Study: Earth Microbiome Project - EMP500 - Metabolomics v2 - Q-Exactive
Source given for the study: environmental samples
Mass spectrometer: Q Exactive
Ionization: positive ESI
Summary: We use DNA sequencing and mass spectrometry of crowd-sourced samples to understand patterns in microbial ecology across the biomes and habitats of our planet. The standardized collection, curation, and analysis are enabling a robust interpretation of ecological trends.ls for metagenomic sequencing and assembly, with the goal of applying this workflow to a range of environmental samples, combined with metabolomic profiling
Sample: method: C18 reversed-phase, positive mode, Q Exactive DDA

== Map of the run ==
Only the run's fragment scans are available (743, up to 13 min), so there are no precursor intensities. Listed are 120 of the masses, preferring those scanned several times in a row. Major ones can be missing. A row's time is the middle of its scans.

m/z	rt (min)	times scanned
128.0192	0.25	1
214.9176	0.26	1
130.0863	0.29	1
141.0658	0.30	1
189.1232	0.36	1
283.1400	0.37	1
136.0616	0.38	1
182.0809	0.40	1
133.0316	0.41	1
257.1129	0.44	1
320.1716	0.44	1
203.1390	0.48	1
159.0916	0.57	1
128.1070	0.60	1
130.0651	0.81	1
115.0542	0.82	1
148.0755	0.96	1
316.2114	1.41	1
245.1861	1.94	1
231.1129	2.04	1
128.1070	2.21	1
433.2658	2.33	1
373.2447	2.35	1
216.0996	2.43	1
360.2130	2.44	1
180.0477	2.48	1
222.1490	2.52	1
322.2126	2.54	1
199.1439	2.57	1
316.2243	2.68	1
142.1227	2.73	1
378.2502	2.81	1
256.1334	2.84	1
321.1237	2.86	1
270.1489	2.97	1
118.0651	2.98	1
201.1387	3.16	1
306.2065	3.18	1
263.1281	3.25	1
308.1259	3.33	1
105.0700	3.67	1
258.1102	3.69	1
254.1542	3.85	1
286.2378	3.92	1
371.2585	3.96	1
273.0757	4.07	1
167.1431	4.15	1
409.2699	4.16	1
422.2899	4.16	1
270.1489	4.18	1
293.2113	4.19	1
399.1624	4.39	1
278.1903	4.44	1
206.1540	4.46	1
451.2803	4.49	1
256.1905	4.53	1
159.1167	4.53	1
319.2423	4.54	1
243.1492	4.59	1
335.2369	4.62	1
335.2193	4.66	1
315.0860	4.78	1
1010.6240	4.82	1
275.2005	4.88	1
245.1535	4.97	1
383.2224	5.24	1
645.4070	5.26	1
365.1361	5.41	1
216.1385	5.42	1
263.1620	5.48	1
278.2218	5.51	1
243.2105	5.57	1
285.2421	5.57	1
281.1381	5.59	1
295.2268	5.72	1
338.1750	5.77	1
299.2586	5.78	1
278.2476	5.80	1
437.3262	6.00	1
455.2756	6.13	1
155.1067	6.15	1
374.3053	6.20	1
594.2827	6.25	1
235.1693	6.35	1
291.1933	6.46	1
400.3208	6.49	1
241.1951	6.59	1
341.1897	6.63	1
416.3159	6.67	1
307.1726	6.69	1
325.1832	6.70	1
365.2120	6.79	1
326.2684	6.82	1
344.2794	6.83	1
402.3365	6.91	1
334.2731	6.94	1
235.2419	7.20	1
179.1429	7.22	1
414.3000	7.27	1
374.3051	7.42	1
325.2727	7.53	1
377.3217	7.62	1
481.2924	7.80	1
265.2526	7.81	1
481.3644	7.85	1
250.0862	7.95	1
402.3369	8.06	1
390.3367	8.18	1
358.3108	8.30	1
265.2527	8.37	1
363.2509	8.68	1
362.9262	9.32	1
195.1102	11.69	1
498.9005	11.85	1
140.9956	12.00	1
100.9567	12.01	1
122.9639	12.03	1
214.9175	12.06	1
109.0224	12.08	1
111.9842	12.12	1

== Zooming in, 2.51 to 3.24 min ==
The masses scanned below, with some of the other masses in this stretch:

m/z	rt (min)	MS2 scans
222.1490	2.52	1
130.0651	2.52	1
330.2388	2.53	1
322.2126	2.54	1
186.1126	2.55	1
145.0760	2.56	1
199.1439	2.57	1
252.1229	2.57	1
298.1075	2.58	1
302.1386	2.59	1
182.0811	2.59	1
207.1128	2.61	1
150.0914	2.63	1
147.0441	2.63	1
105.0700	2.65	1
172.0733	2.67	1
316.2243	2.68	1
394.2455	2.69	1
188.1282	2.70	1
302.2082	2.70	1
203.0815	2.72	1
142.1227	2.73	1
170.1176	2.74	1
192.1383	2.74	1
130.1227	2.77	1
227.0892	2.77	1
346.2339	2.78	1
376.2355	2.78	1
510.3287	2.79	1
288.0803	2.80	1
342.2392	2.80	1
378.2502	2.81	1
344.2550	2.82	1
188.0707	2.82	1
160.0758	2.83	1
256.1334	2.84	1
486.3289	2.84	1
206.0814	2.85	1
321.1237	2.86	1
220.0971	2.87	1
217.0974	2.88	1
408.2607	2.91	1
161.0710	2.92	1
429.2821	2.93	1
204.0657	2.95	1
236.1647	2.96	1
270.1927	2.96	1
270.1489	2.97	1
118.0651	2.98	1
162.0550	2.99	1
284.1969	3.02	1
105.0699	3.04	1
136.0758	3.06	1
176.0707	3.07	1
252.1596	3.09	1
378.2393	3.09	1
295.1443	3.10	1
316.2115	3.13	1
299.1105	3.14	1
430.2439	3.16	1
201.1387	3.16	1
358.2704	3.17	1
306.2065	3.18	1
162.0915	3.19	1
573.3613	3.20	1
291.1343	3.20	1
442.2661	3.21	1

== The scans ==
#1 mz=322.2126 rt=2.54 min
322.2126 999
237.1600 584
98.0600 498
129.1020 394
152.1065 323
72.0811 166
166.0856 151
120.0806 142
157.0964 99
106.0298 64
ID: Best ion formula, uncertain: C17H28N3O3+.
Annotated peaks: m/z 72.0811 C4H10N+ | m/z 98.0600 C5H8NO+ | m/z 120.0806 C8H10N+ | m/z 129.1020 C6H13N2O+ loss of C11H15NO2 | m/z 152.1065 C9H14NO+ loss of C8H14N2O2 | m/z 157.0964 C7H13N2O2+ loss of C10H15NO | m/z 166.0856 C9H12NO2+ loss of C8H16N2O | m/z 237.1600 C13H21N2O2+ loss of C4H7NO | m/z 322.2126 C17H28N3O3+ (precursor)
Chance of each structure for C17H27N3O3 [M+H]+: O=C1CCCN1CCC(CCN1CCCC1=O)N1CCCC1=O (in silico) 0.14 | other 0.86

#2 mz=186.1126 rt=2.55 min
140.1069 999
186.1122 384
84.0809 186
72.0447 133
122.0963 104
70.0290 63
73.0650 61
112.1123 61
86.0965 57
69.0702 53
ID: Level 3: related to the [M+H]+ ion of 2-methyl-2-(piperidin-1-yl)propanoic acid, CC(C)(C(=O)O)N1CCCCC1, with +O -H2 (+13.9793 Da). Formula C9H15NO3, [M+H]+. Treat the relationship as a lead only.
Annotated peaks: m/z 69.0702 C5H9+ loss of C4H7NO3 | m/z 70.0290 C3H4NO+ loss of C6H12O2 | m/z 72.0447 C3H6NO+ loss of C6H10O2 | m/z 84.0809 C5H10N+ loss of C4H6O3 | m/z 86.0965 C5H12N+ loss of C4H4O3 | m/z 140.1069 C8H14NO+ loss of CH2O2 | m/z 186.1122 C9H16NO3+ (precursor)

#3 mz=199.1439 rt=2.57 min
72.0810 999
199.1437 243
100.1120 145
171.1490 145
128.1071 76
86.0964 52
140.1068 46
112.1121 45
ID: Composition C10H19N2O2+; not identified further.
Annotated peaks: m/z 72.0810 C4H10N+ loss of C6H9NO2 | m/z 86.0964 C5H12N+ loss of C5H7NO2 | m/z 100.1120 C6H14N+ loss of C4H5NO2 | m/z 112.1121 C7H14N+ loss of C3H5NO2 | m/z 128.1071 C7H14NO+ loss of C3H5NO | m/z 140.1068 C8H14NO+ loss of C2H5NO | m/z 171.1490 C9H19N2O+ loss of CO | m/z 199.1437 C10H19N2O2+ (precursor)
Chance of each structure: 3,6-Diisopropylpiperazine-2,5-dione, CC(C)C1NC(=O)C(C(C)C)NC1=O as [M+H]+ 0.18 | Valylvaline, CC(C)C(N)C(=O)NC(C(=O)O)C(C)C as [M+H-H2O]+ 0.05 | 3-ethyl-3-methyl-6-propan-2-ylpiperazine-2,5-dione, CCC1(C)NC(=O)C(C(C)C)NC1=O as [M+H]+ 0.04 | 3-propan-2-yl-6-propylpiperazine-2,5-dione, CCCC1NC(=O)C(C(C)C)NC1=O as [M+H]+ 0.04 | other 0.69

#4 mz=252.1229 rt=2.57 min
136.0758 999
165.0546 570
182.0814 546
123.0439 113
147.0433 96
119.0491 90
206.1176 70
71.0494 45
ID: [M+H]+ of Tyr-C4:0 (C13H17NO4); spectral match. CCCC(=O)NC(Cc1ccc(O)cc1)C(=O)O.
Annotated peaks: m/z 71.0494 C4H7O+ from *C(=O)CCC | m/z 119.0491 C8H7O+ loss of C5H11NO3 | m/z 123.0439 C7H7O2+ loss of C6H11NO2 | m/z 136.0758 C8H10NO+ tyrosine immonium | m/z 147.0433 C9H7O2+ loss of C4H11NO2 | m/z 165.0546 C9H9O3+ from *C(Cc1ccc(O)cc1)C(=O)O | m/z 182.0814 C9H12NO3+ from *NC(Cc1ccc(O)cc1)C(=O)O | m/z 206.1176 C12H16NO2+ loss of CH2O2

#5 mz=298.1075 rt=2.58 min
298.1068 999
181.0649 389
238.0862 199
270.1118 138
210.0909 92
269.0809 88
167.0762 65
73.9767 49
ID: Best ion formula, uncertain: C17H16NO4+.
Annotated peaks: m/z 181.0649 C13H9O+ loss of C4H7NO3 | m/z 210.0909 C14H12NO+ loss of C3H4O3 | m/z 238.0862 C15H12NO2+ loss of C2H4O2 | m/z 269.0809 C16H13O4+ loss of CH3N | m/z 270.1118 C16H16NO3+ loss of CO | m/z 298.1068 C17H16NO4+ (precursor)
Chance of each structure for C17H15NO4 [M+H]+: methyl 2-(9H-xanthene-9-carbonylamino)acetate, COC(=O)CNC(=O)C1c2ccccc2Oc2ccccc21 0.08 | O=CN1CCC23C4=C1Cc1ccc(O)c(c12)OC3C(=O)CC4 (in silico) 0.06 | other 0.86

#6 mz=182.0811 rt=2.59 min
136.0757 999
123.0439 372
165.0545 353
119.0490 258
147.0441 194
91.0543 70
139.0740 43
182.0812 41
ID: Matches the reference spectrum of Tyrosine. Formula C9H11NO3, ion [M+H]+, structure c1cc(CC(N)C(=O)O)ccc1O.
Annotated peaks: m/z 91.0543 C7H7+ loss of C2H5NO3 | m/z 119.0490 C8H7O+ loss of CH5NO2 | m/z 123.0439 C7H7O2+ loss of C2H5NO | m/z 136.0757 C8H10NO+ loss of CH2O2 | m/z 147.0441 C9H7O2+ loss of H2O + NH3 | m/z 165.0545 C9H9O3+ loss of NH3 | m/z 182.0812 C9H12NO3+ (precursor)

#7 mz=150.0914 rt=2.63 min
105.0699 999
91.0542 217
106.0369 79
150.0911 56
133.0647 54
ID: Composition C9H12NO+; not identified further. Class: Benzene and substituted derivatives.
Annotated peaks: m/z 91.0542 C7H7+ loss of C2H5NO | m/z 105.0699 C8H9+ loss of CH3NO | m/z 133.0647 C9H9O+ loss of NH3 | m/z 150.0911 C9H12NO+ (precursor)

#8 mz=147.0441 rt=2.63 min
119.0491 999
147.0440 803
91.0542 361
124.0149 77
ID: Composition C9H7O2+; not identified further. Possibly formed in the source.
Annotated peaks: m/z 91.0542 C7H7+ loss of C2O2 | m/z 119.0491 C8H7O+ loss of CO | m/z 147.0440 C9H7O2+ (precursor)

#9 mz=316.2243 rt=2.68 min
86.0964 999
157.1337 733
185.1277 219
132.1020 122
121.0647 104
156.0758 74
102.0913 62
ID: Ion C15H30N3O4+, likely [M+H]+ of C15H29N3O4; structure open.
Annotated peaks: m/z 86.0964 C5H12N+ | m/z 102.0913 C5H12NO+ | m/z 121.0647 C8H9O+ | m/z 132.1020 C6H14NO2+ loss of C9H16N2O2 | m/z 156.0758 C6H10N3O2+ loss of C9H20O2 | m/z 157.1337 C8H17N2O+ loss of C7H13NO3 | m/z 185.1277 C9H17N2O2+ loss of C6H13NO2
Chance of each structure for C15H29N3O4 [M+H]+: Ala-Ile-Ile, CCC(C)C(NC(=O)C(NC(=O)C(C)N)C(C)CC)C(=O)O 0.08 | Ala-Ile-Leu, CCC(C)C(NC(=O)C(C)N)C(=O)NC(CC(C)C)C(=O)O 0.06 | Ala-Leu-Ile, CCC(C)C(NC(=O)C(CC(C)C)NC(=O)C(C)N)C(=O)O 0.05 | Ala-Leu-Leu, CC(C)CC(NC(=O)C(CC(C)C)NC(=O)C(C)N)C(=O)O 0.03 | other 0.78

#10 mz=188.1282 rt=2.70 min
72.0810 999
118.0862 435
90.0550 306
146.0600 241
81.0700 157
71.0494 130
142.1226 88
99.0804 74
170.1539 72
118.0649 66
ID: Ion C9H18NO3+, likely [M+H]+ of C9H17NO3; structure open. Class: Carboxylic acids and derivatives.
Annotated peaks: m/z 71.0494 C4H7O+ loss of C5H11NO2 | m/z 72.0810 C4H10N+ loss of C5H8O3 | m/z 81.0700 C6H9+ loss of C3H9NO3 | m/z 90.0550 C3H8NO2+ loss of C6H10O | m/z 99.0804 C6H11O+ loss of C3H7NO2 | m/z 118.0649 C8H8N+ | m/z 118.0862 C5H12NO2+ loss of C4H6O | m/z 142.1226 C8H16NO+ loss of CH2O2

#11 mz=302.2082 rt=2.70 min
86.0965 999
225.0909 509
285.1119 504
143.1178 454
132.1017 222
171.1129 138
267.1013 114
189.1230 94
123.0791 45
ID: Ion C14H28N3O4+, likely [M+H]+ of C14H27N3O4; structure open.
Annotated peaks: m/z 86.0965 C5H12N+ | m/z 132.1017 C6H14NO2+ loss of C8H14N2O2 | m/z 143.1178 C7H15N2O+ loss of C7H13NO3 | m/z 171.1129 C8H15N2O2+ loss of C6H13NO2 | m/z 189.1230 C8H17N2O3+ loss of C6H11NO

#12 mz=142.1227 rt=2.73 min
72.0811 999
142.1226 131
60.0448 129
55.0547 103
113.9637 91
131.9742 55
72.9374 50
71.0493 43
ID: Ion C8H16NO+, likely [M+H]+ of C8H15NO; structure open.
Annotated peaks: m/z 55.0547 C4H7+ loss of C4H9NO | m/z 60.0448 C2H6NO+ loss of C6H10 | m/z 71.0493 C4H7O+ loss of C4H9N | m/z 72.0811 C4H10N+ loss of C4H6O | m/z 142.1226 C8H16NO+ (precursor)

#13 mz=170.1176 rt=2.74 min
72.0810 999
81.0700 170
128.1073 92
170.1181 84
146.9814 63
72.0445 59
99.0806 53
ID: Elutes with scan 10, and the two masses fit one molecule, C9H17NO3, as [M+H]+ there and [M+H-H2O]+ here. That would make the ion C9H16NO2+.
Annotated peaks: m/z 72.0445 C3H6NO+ loss of C6H10O | m/z 72.0810 C4H10N+ loss of C5H6O2 | m/z 81.0700 C6H9+ loss of C3H7NO2 | m/z 99.0806 C6H11O+ loss of C3H5NO | m/z 128.1073 C7H14NO+ loss of C2H2O | m/z 170.1181 C9H16NO2+ (precursor)
Chance of each structure for C9H15NO2 [M+H]+: C=CC(=O)NC(=O)CCC(C)C (in silico) 0.06 | N-prop-2-enoylhexanamide, C=CC(=O)NC(=O)CCCCC 0.05 | other 0.89

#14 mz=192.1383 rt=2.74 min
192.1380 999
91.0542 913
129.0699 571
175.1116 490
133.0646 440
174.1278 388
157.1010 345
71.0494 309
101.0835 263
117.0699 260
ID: Composition C12H18NO+; not identified further.
Annotated peaks: m/z 71.0494 C4H7O+ loss of C8H11N | m/z 91.0542 C7H7+ loss of C5H11NO | m/z 117.0699 C9H9+ loss of C3H9NO | m/z 129.0699 C10H9+ | m/z 133.0646 C9H9O+ loss of C3H9N | m/z 157.1010 C12H13+ loss of H2O + NH3 | m/z 174.1278 C12H16N+ loss of H2O | m/z 175.1116 C12H15O+ loss of NH3 | m/z 192.1380 C12H18NO+ (precursor)

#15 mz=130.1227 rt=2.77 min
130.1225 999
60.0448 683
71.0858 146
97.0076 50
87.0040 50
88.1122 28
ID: Ion C7H16NO+, likely [M+H]+ of C7H15NO; structure open.
Annotated peaks: m/z 60.0448 C2H6NO+ loss of C5H10 | m/z 71.0858 C5H11+ loss of C2H5NO | m/z 88.1122 C5H14N+ loss of C2H2O | m/z 130.1225 C7H16NO+ (precursor)
Chance of each structure for C7H15NO [M+H]+: N-pentylacetamide, CCCCCNC(C)=O 0.07 | N-(3-Methylbutyl)acetamide, CC(=O)NCCC(C)C 0.04 | other 0.89

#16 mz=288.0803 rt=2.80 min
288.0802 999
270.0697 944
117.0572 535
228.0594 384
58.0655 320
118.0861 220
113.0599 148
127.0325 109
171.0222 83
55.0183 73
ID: Ion C14H14N3O2S+, likely [M+H]+ of C14H13N3O2S; structure open.
Annotated peaks: m/z 55.0183 C3H3O+ | m/z 58.0655 C3H8N+ | m/z 113.0599 C6H9O2+ loss of C8H5N3S | m/z 117.0572 C8H7N+• | m/z 127.0325 C5H7N2S+ loss of C9H7NO2 | m/z 171.0222 C6H7N2O2S+ loss of C8H7N | m/z 228.0594 C12H10N3S+ loss of C2H4O2 | m/z 270.0697 C14H12N3OS+ loss of H2O | m/z 288.0802 C14H14N3O2S+ (precursor)

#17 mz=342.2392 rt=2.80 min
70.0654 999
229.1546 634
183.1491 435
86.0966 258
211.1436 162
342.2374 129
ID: [M+H]+ of diprotin A (C17H31N3O4); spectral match. C(C)C(C)C(NC(=O)C1CCCN1C(=O)C(N)C(C)CC)C(=O)O Regioisomers cannot be ruled out by MS2.
Annotated peaks: m/z 70.0654 C4H8N+ | m/z 86.0966 C5H12N+ | m/z 183.1491 C10H19N2O+ loss of C7H13NO3 | m/z 211.1436 C11H19N2O2+ loss of C6H13NO2 | m/z 229.1546 C11H21N2O3+ loss of C6H11NO | m/z 342.2374 C17H32N3O4+ (precursor)

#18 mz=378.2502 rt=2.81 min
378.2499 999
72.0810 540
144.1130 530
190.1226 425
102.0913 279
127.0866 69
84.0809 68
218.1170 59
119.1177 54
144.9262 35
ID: Ion C19H32N5O3+, likely [M+H]+ of C19H31N5O3; structure open.
Annotated peaks: m/z 72.0810 C4H10N+ | m/z 84.0809 C5H10N+ | m/z 102.0913 C5H12NO+ | m/z 119.1177 C5H15N2O+ | m/z 127.0866 C6H11N2O+ | m/z 144.1130 C6H14N3O+ | m/z 190.1226 C12H16NO+ loss of C7H16N4O2 | m/z 218.1170 C13H16NO2+ loss of C6H16N4O | m/z 378.2499 C19H32N5O3+ (precursor)

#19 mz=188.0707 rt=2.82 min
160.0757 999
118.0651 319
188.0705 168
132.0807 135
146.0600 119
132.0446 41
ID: Composition C11H10NO2+; not identified further.
Annotated peaks: m/z 118.0651 C8H8N+ loss of C3H2O2 | m/z 132.0446 C8H6NO+ loss of C3H4O | m/z 132.0807 C9H10N+ loss of C2O2 | m/z 146.0600 C9H8NO+ loss of C2H2O | m/z 160.0757 C10H10NO+ loss of CO | m/z 188.0705 C11H10NO2+ (precursor)

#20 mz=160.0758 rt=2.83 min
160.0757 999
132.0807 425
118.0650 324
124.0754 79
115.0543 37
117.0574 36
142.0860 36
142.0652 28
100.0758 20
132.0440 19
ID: Composition C10H10NO+; not identified further.
Annotated peaks: m/z 115.0543 C9H7+ loss of CH3NO | m/z 118.0650 C8H8N+ loss of C2H2O | m/z 132.0440 C8H6NO+ loss of C2H4 | m/z 132.0807 C9H10N+ loss of CO | m/z 142.0652 C10H8N+ loss of H2O | m/z 160.0757 C10H10NO+ (precursor)

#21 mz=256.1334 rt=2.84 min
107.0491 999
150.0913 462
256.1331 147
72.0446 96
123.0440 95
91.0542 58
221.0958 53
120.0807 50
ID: Ion C16H18NO2+, likely [M+H]+ of C16H17NO2; structure open.
Annotated peaks: m/z 72.0446 C3H6NO+ loss of C13H12O | m/z 91.0542 C7H7+ loss of C9H11NO2 | m/z 107.0491 C7H7O+ loss of C9H11NO | m/z 120.0807 C8H10N+ loss of C8H8O2 | m/z 123.0440 C7H7O2+ loss of C9H11N | m/z 150.0913 C9H12NO+ loss of C7H6O | m/z 221.0958 C16H13O+ loss of H2O + NH3 | m/z 256.1331 C16H18NO2+ (precursor)
Chance of each structure for C16H17NO2 [M+H]+: 3-amino-4-(4-hydroxyphenyl)-1-phenylbutan-2-one, NC(Cc1ccc(O)cc1)C(=O)Cc1ccccc1 0.20 | 3-amino-1-(4-hydroxyphenyl)-4-phenylbutan-2-one, NC(Cc1ccccc1)C(=O)Cc1ccc(O)cc1 0.05 | other 0.75

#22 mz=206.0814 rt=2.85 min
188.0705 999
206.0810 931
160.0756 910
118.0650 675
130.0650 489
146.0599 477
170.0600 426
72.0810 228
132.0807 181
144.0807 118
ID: Neutral formula C11H11NO3 ([M+H]+); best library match Indolelactic acid, SMILES O=C(O)C(O)Cc1c[nH]c2ccccc12. A positional isomer or stereoisomer could give the same spectrum.
Annotated peaks: m/z 118.0650 C8H8N+ from *c1c[nH]c2ccccc12 | m/z 130.0650 C9H8N+ indolylmethyl (quinolinium) | m/z 132.0807 C9H10N+ from *Cc1c[nH]c2ccccc12 | m/z 144.0807 C10H10N+ loss of CH2O3 | m/z 146.0599 C9H8NO+ loss of C2H4O2 | m/z 160.0756 C10H10NO+ loss of CH2O2 | m/z 170.0600 C11H8NO+ loss of 2 H2O | m/z 188.0705 C11H10NO2+ loss of H2O | m/z 206.0810 C11H12NO3+ (precursor)

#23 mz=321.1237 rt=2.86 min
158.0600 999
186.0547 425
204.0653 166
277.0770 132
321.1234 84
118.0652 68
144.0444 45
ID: Ion C19H17N2O3+, likely [M+H]+ of C19H16N2O3; structure open.
Annotated peaks: m/z 118.0652 C8H8N+ | m/z 144.0444 C9H6NO+ loss of C10H11NO2 | m/z 158.0600 C10H8NO+ loss of C9H9NO2 | m/z 186.0547 C11H8NO2+ loss of C8H9NO | m/z 204.0653 C11H10NO3+ loss of C8H7N | m/z 321.1234 C19H17N2O3+ (precursor)

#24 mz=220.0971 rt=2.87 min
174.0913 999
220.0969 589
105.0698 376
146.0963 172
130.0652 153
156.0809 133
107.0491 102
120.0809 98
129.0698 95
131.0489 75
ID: Composition C12H14NO3+; not identified further.
Annotated peaks: m/z 105.0698 C8H9+ loss of C4H5NO3 | m/z 107.0491 C7H7O+ loss of C5H7NO2 | m/z 120.0809 C8H10N+ loss of C4H4O3 | m/z 129.0698 C10H9+ loss of C2H5NO3 | m/z 130.0652 C9H8N+ loss of C3H6O3 | m/z 131.0489 C9H7O+ loss of C3H7NO2 | m/z 146.0963 C10H12N+ loss of C2H2O3 | m/z 156.0809 C11H10N+ loss of CH2O2 + H2O | m/z 174.0913 C11H12NO+ loss of CH2O2 | m/z 220.0969 C12H14NO3+ (precursor)

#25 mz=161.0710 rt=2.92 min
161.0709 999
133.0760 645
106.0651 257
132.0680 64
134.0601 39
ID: Ion C9H9N2O+, likely [M+H]+ of C9H8N2O; structure open.
Annotated peaks: m/z 106.0651 C7H8N+ loss of C2HNO | m/z 133.0760 C8H9N2+ loss of CO | m/z 134.0601 C8H8NO+ loss of HCN | m/z 161.0709 C9H9N2O+ (precursor)
Chance of each structure for C9H8N2O [M+H]+: N-(1H-indol-3-yl)formamide, O=CNc1c[nH]c2ccccc12 0.20 | 4-(1,3-oxazol-5-yl)aniline, Nc1ccc(-c2cnco2)cc1 0.04 | other 0.76

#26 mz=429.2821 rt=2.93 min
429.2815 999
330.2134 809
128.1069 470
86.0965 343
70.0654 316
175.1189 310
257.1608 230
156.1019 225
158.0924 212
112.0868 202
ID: Ion C19H37N6O5+, likely [M+H]+ of C19H36N6O5; structure open.
Annotated peaks: m/z 70.0654 C4H8N+ | m/z 86.0965 C5H12N+ | m/z 112.0868 C5H10N3+ | m/z 128.1069 C7H14NO+ | m/z 156.1019 C8H14NO2+ | m/z 158.0924 C6H12N3O2+ | m/z 175.1189 C6H15N4O2+ | m/z 257.1608 C11H21N4O3+ loss of C8H16N2O2 | m/z 330.2134 C14H28N5O4+ loss of C5H9NO | m/z 429.2815 C19H37N6O5+ (precursor)

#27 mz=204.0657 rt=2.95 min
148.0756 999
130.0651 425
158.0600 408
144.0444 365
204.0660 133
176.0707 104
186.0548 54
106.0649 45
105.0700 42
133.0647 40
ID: Ion C11H10NO3+, likely [M+H]+ of C11H9NO3; structure open.
Annotated peaks: m/z 105.0700 C8H9+ loss of C3HNO3 | m/z 106.0649 C7H8N+ loss of C4H2O3 | m/z 130.0651 C9H8N+ loss of C2H2O3 | m/z 133.0647 C9H9O+ loss of C2HNO2 | m/z 144.0444 C9H6NO+ loss of C2H4O2 | m/z 148.0756 C9H10NO+ loss of C2O2 | m/z 158.0600 C10H8NO+ loss of CH2O2 | m/z 176.0707 C10H10NO2+ loss of CO | m/z 186.0548 C11H8NO2+ loss of H2O | m/z 204.0660 C11H10NO3+ (precursor)
Chance of each structure for C11H9NO3 [M+H]+: Indole-3-pyrubate, O=C(O)C(=O)Cc1c[nH]c2ccccc12 0.18 | other 0.82

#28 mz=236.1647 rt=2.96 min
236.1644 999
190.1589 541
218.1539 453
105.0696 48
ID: Ion C14H22NO2+, likely [M+H]+ of C14H21NO2; structure open.
Annotated peaks: m/z 105.0696 C8H9+ loss of C6H13NO2 | m/z 190.1589 C13H20N+ loss of CH2O2 | m/z 218.1539 C14H20NO+ loss of H2O | m/z 236.1644 C14H22NO2+ (precursor)

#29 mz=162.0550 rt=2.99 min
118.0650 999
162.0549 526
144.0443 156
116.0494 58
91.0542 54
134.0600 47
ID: C9H7NO2, seen as [M+H]+. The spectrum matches Indole-3-carboxylic acid, c1cccc2[nH]cc(C(=O)O)c12 (MSI level 2). No standard was run, so an isomer is possible.
Annotated peaks: m/z 91.0542 C7H7+ loss of C2HNO2 | m/z 116.0494 C8H6N+ loss of CH2O2 | m/z 118.0650 C8H8N+ loss of CO2 | m/z 134.0600 C8H8NO+ loss of CO | m/z 144.0443 C9H6NO+ loss of H2O | m/z 162.0549 C9H8NO2+ (precursor)

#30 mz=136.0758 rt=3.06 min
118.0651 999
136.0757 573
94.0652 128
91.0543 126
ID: Composition C8H10NO+; not identified further.
Annotated peaks: m/z 91.0543 C7H7+ loss of CH3NO | m/z 94.0652 C6H8N+ loss of C2H2O | m/z 118.0651 C8H8N+ loss of H2O | m/z 136.0757 C8H10NO+ (precursor)

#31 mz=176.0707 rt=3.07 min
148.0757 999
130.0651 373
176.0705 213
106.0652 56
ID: Composition C10H10NO2+; not identified further.
Annotated peaks: m/z 106.0652 C7H8N+ loss of C3H2O2 | m/z 130.0651 C9H8N+ loss of CH2O2 | m/z 148.0757 C9H10NO+ loss of CO | m/z 176.0705 C10H10NO2+ (precursor)
Chance of each structure for C10H11NO3 [M+H-H2O]+: 4-(2-aminophenyl)-4-oxobutanoic acid, Nc1ccccc1C(=O)CCC(=O)O 0.31 | 4-Anilino-4-oxobutanoic acid, O=C(O)CCC(=O)Nc1ccccc1 0.04 | other 0.65

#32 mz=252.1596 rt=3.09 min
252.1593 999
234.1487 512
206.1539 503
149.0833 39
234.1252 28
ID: Ion C14H22NO3+, likely [M+H]+ of C14H21NO3; structure open.
Annotated peaks: m/z 206.1539 C13H20NO+ loss of CH2O2 | m/z 234.1487 C14H20NO2+ loss of H2O | m/z 252.1593 C14H22NO3+ (precursor)
Chance of each structure for C14H21NO3 [M+H]+: CC(C)CC(NCCc1ccc(O)cc1)C(=O)O 0.10 | 8-(5-hydroxy-6-methyl-2-pyridinyl)octanoic acid, Cc1nc(CCCCCCCC(=O)O)ccc1O 0.06 | 2-[(2-hydroxy-2-phenylethyl)amino]-4-methylpentanoic acid, CC(C)CC(NCC(O)c1ccccc1)C(=O)O 0.05 | other 0.79

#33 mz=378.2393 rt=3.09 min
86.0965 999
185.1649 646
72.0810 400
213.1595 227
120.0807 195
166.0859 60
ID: Ion C20H32N3O4+, likely [M+H]+ of C20H31N3O4; structure open.
Annotated peaks: m/z 72.0810 C4H10N+ | m/z 86.0965 C5H12N+ | m/z 120.0807 C8H10N+ | m/z 166.0859 C9H12NO2+ | m/z 185.1649 C10H21N2O+ loss of C10H11NO3 | m/z 213.1595 C11H21N2O2+ loss of C9H11NO2
Chance of each structure for C20H31N3O4 [M+H]+: Ile-Val-Phe, CCC(C)C(N)C(=O)NC(C(=O)NC(Cc1ccccc1)C(=O)O)C(C)C 0.44 | Leu-Val-Phe, CC(C)CC(N)C(=O)NC(C(=O)NC(Cc1ccccc1)C(=O)O)C(C)C 0.04 | Val-Ile-Phe, CCC(C)C(NC(=O)C(N)C(C)C)C(=O)NC(Cc1ccccc1)C(=O)O 0.03 | other 0.49

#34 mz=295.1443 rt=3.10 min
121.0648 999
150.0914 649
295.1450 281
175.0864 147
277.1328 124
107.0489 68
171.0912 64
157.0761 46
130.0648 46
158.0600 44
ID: Ion C18H19N2O2+, likely [M+H]+ of C18H18N2O2; structure open.
Annotated peaks: m/z 107.0489 C7H7O+ loss of C11H12N2O | m/z 121.0648 C8H9O+ loss of C10H10N2O | m/z 130.0648 C9H8N+ loss of C9H11NO2 | m/z 150.0914 C9H12NO+ loss of C9H7NO | m/z 157.0761 C10H9N2+ loss of C8H10O2 | m/z 158.0600 C10H8NO+ loss of C8H11NO | m/z 171.0912 C11H11N2+ loss of C7H8O2 | m/z 175.0864 C10H11N2O+ loss of C8H8O | m/z 277.1328 C18H17N2O+ loss of H2O | m/z 295.1450 C18H19N2O2+ (precursor)
Chance of each structure for C18H18N2O2 [M+H]+: O=C(CNCCc1ccc(O)cc1)c1c[nH]c2ccccc12 (in silico) 0.22 | other 0.78

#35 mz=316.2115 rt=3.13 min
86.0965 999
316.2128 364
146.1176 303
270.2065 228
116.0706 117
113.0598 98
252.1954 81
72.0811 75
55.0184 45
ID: Ion C16H30NO5+, likely [M+H]+ of C16H29NO5; structure open.
Annotated peaks: m/z 55.0184 C3H3O+ | m/z 72.0811 C4H10N+ | m/z 86.0965 C5H12N+ | m/z 113.0598 C6H9O2+ | m/z 116.0706 C5H10NO2+ | m/z 146.1176 C7H16NO2+ loss of C9H14O3 | m/z 252.1954 C15H26NO2+ loss of CH2O2 + H2O | m/z 270.2065 C15H28NO3+ loss of CH2O2 | m/z 316.2128 C16H30NO5+ (precursor)
Chance of each structure for C16H29NO5 [M+H]+: CC(C)CC(NC(=O)CCCCCCCCC(=O)O)C(=O)O (in silico) 0.09 | CCC(C)C(NC(=O)CCCCCCCCC(=O)O)C(=O)O (in silico) 0.05 | CCCCCCCC(=O)N(C(=O)CO)C(C(=O)O)C(C)CC (in silico) 0.03 | other 0.83

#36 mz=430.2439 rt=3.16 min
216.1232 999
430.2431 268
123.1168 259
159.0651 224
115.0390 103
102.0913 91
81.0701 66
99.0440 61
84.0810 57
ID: [M+H]+ of C21H35NO8, probably COC(=O)CCC(=O)OCCN1C(C)(C)CC(OC(=O)CCC(=O)OC)CC1(C)C.
Annotated peaks: m/z 81.0701 C6H9+ | m/z 84.0810 C5H10N+ tetrahydropyridinium (piperidine type) | m/z 99.0440 C5H7O2+ | m/z 102.0913 C5H12NO+ | m/z 115.0390 C5H7O3+ from *C(=O)CCC(=O)OC | m/z 123.1168 C9H15+ | m/z 159.0651 C7H11O4+ from *CCOC(=O)CCC(=O)OC | m/z 216.1232 C10H18NO4+ | m/z 430.2431 C21H36NO8+ (precursor)
Chance of each structure for C21H35NO8 [M+H]+: COC(=O)CCC(=O)OCCN1C(C)(C)CC(OC(=O)CCC(=O)OC)CC1(C)C 0.77 | other 0.23

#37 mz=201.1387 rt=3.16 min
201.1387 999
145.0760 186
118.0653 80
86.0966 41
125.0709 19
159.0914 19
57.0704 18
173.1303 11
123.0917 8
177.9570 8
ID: Composition C13H17N2+; not identified further.
Annotated peaks: m/z 57.0704 C4H9+ loss of C9H8N2 | m/z 86.0966 C5H12N+ loss of C8H5N | m/z 118.0653 C8H8N+ loss of C5H9N | m/z 123.0917 C7H11N2+ loss of C6H6 | m/z 145.0760 C9H9N2+ loss of C4H8 | m/z 159.0914 C10H11N2+ loss of C3H6 | m/z 201.1387 C13H17N2+ (precursor)
Chance of each structure for C13H18N2O [M+H-H2O]+: 3-(4-aminophenyl)-N-(2-methylpropyl)prop-2-enamide, CC(C)CNC(=O)C=Cc1ccc(N)cc1 0.24 | other 0.76

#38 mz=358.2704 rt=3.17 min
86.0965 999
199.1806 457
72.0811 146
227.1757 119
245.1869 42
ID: Ion C18H36N3O4+, likely [M+H]+ of C18H35N3O4; structure open.
Annotated peaks: m/z 72.0811 C4H10N+ | m/z 86.0965 C5H12N+ | m/z 199.1806 C11H23N2O+ loss of C7H13NO3 | m/z 227.1757 C12H23N2O2+ loss of C6H13NO2 | m/z 245.1869 C12H25N2O3+ loss of C6H11NO
Chance of each structure for C18H35N3O4 [M+H]+: Leu-leu-leu, CC(C)CC(N)C(=O)NC(CC(C)C)C(=O)NC(CC(C)C)C(=O)O 0.15 | Ile-Ile-Ile, CCC(C)C(N)C(=O)NC(C(=O)NC(C(=O)O)C(C)CC)C(C)CC 0.04 | other 0.81

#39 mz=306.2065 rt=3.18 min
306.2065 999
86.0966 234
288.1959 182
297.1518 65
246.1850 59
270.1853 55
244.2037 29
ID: Composition C18H28NO3+; not identified further.
Annotated peaks: m/z 86.0966 C5H12N+ | m/z 246.1850 C16H24NO+ loss of C2H4O2 | m/z 270.1853 C18H24NO+ loss of 2 H2O | m/z 288.1959 C18H26NO2+ loss of H2O | m/z 306.2065 C18H28NO3+ (precursor)

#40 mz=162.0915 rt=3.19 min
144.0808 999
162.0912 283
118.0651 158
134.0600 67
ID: Ion C10H12NO+, likely [M+H]+ of C10H11NO; structure open.
Annotated peaks: m/z 118.0651 C8H8N+ loss of C2H4O | m/z 134.0600 C8H8NO+ loss of C2H4 | m/z 144.0808 C10H10N+ loss of H2O | m/z 162.0912 C10H12NO+ (precursor)

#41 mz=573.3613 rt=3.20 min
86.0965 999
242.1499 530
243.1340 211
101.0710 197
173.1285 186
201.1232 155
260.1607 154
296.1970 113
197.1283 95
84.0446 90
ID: Ion C26H49N6O8+, likely [M+H]+ of C26H48N6O8; structure open. Class: Carboxylic acids and derivatives.
Annotated peaks: m/z 84.0446 C4H6NO+ | m/z 86.0965 C5H12N+ | m/z 101.0710 C4H9N2O+ | m/z 173.1285 C8H17N2O2+ | m/z 197.1283 C10H17N2O2+ | m/z 201.1232 C9H17N2O3+ | m/z 242.1499 C11H20N3O3+ | m/z 243.1340 C11H19N2O4+ | m/z 260.1607 C11H22N3O4+ | m/z 296.1970 C15H26N3O3+

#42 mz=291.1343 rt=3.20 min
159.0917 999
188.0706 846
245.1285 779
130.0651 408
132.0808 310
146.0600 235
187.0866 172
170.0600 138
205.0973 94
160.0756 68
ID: Ion C15H19N2O4+, likely [M+H]+ of C15H18N2O4; structure open. Class: Carboxylic acids and derivatives.
Annotated peaks: m/z 130.0651 C9H8N+ loss of C6H11NO4 | m/z 132.0808 C9H10N+ loss of C6H9NO4 | m/z 146.0600 C9H8NO+ loss of C6H11NO3 | m/z 159.0917 C10H11N2+ loss of C5H8O4 | m/z 160.0756 C10H10NO+ loss of C5H9NO3 | m/z 170.0600 C11H8NO+ loss of C4H11NO3 | m/z 187.0866 C11H11N2O+ loss of C4H8O3 | m/z 188.0706 C11H10NO2+ loss of C4H9NO2 | m/z 205.0973 C11H13N2O2+ loss of C4H6O2 | m/z 245.1285 C14H17N2O2+ loss of CH2O2
Chance of each structure for C15H18N2O4 [M+H]+: 3-hydroxybutyroyl tryptophan, CC(O)CC(=O)NC(Cc1c[nH]c2ccccc12)C(=O)O (in silico) 0.08 | 2-(2-hydroxybutanoylamino)-3-(1H-indol-3-yl)propanoic acid, CCC(O)C(=O)NC(Cc1c[nH]c2ccccc12)C(=O)O (in silico) 0.05 | CCC(O)CC(=O)NC(Cc1c[nH]c2c1=CC=C=2)C(=O)O (in silico) 0.03 | other 0.84

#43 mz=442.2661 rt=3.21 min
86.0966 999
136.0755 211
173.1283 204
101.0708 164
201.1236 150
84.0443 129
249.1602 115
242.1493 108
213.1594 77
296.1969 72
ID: Best ion formula, uncertain: C20H36N5O6+.
Annotated peaks: m/z 84.0443 C4H6NO+ | m/z 86.0966 C5H12N+ | m/z 101.0708 C4H9N2O+ | m/z 136.0755 C8H10NO+ | m/z 173.1283 C8H17N2O2+ | m/z 201.1236 C9H17N2O3+ | m/z 213.1594 C11H21N2O2+ | m/z 242.1493 C11H20N3O3+ | m/z 249.1602 C14H21N2O2+ loss of C6H15N3O4 | m/z 296.1969 C15H26N3O3+ loss of C5H10N2O3

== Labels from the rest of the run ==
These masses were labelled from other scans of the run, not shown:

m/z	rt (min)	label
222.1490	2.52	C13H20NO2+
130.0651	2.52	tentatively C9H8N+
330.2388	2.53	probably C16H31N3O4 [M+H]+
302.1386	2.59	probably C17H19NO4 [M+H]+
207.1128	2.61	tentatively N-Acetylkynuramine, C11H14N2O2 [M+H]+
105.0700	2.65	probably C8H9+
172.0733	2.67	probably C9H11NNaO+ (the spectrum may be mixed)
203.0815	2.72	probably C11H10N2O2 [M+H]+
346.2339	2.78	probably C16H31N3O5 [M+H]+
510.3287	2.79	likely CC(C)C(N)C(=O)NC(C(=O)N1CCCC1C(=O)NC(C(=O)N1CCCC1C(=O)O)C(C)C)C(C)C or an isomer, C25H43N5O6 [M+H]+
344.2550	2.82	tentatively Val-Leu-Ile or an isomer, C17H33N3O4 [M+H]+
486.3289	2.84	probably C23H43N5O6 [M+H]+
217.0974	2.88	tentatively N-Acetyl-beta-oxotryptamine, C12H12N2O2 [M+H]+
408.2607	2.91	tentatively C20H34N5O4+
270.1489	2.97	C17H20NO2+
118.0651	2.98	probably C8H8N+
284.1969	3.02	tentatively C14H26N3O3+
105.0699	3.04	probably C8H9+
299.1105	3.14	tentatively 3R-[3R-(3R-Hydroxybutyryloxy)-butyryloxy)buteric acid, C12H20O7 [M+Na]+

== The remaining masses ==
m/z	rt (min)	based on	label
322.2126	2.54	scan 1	tentatively C17H28N3O3+
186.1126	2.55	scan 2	probably C9H15NO3 [M+H]+
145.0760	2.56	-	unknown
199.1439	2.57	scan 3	C10H19N2O2+
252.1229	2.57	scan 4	putatively Tyr-C4:0, C13H17NO4 [M+H]+
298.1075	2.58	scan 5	tentatively C17H16NO4+
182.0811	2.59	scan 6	putatively Tyrosine, C9H11NO3 [M+H]+
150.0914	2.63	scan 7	C9H12NO+
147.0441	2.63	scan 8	C9H7O2+
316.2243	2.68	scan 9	probably C15H29N3O4 [M+H]+
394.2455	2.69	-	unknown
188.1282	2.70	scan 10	probably C9H17NO3 [M+H]+
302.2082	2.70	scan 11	probably C14H27N3O4 [M+H]+
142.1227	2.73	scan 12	probably C8H15NO [M+H]+
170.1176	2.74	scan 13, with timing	probably [M+H-H2O]+ of the molecule that gives 188.1282 (C9H17NO3)
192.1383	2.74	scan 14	C12H18NO+
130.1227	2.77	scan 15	probably C7H15NO [M+H]+
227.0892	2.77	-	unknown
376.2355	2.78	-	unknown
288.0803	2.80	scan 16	probably C14H13N3O2S [M+H]+
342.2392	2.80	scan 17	putatively diprotin A or an isomer, C17H31N3O4 [M+H]+
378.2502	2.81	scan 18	probably C19H31N5O3 [M+H]+
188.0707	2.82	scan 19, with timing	probably [M+H-H2O]+ of the molecule that gives 206.0814 (putatively Indolelactic acid)
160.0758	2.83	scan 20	C10H10NO+
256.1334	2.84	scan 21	probably C16H17NO2 [M+H]+
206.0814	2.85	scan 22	putatively Indolelactic acid, C11H11NO3 [M+H]+
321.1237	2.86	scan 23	probably C19H16N2O3 [M+H]+
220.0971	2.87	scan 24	C12H14NO3+
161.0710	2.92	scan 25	probably C9H8N2O [M+H]+
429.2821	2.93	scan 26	probably C19H36N6O5 [M+H]+
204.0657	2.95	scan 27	probably C11H9NO3 [M+H]+
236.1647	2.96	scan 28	probably C14H21NO2 [M+H]+
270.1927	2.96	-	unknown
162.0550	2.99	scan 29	putatively Indole-3-carboxylic acid, C9H7NO2 [M+H]+
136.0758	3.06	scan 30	C8H10NO+
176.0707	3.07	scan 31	C10H10NO2+
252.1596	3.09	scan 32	probably C14H21NO3 [M+H]+
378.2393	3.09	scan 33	probably C20H31N3O4 [M+H]+
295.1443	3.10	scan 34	probably C18H18N2O2 [M+H]+
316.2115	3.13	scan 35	probably C16H29NO5 [M+H]+
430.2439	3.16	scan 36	likely COC(=O)CCC(=O)OCCN1C(C)(C)CC(OC(=O)CCC(=O)OC)CC1(C)C, C21H35NO8 [M+H]+, usually a lab contaminant
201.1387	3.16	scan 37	C13H17N2+
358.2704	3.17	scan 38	probably C18H35N3O4 [M+H]+
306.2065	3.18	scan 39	C18H28NO3+
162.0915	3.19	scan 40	probably C10H11NO [M+H]+
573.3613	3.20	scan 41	probably C26H48N6O8 [M+H]+
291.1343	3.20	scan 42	probably C15H18N2O4 [M+H]+
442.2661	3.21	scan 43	tentatively C20H36N5O6+

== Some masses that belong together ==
- At 2.70 min, 2 masses probably come from one molecule, C9H17NO3: 188.1282 [M+H]+ and 170.1176 [M+H-H2O]+.
- At 2.85 min, 2 masses probably come from one molecule, putatively Indolelactic acid (C11H11NO3): 206.0814 [M+H]+ and 188.0707 [M+H-H2O]+.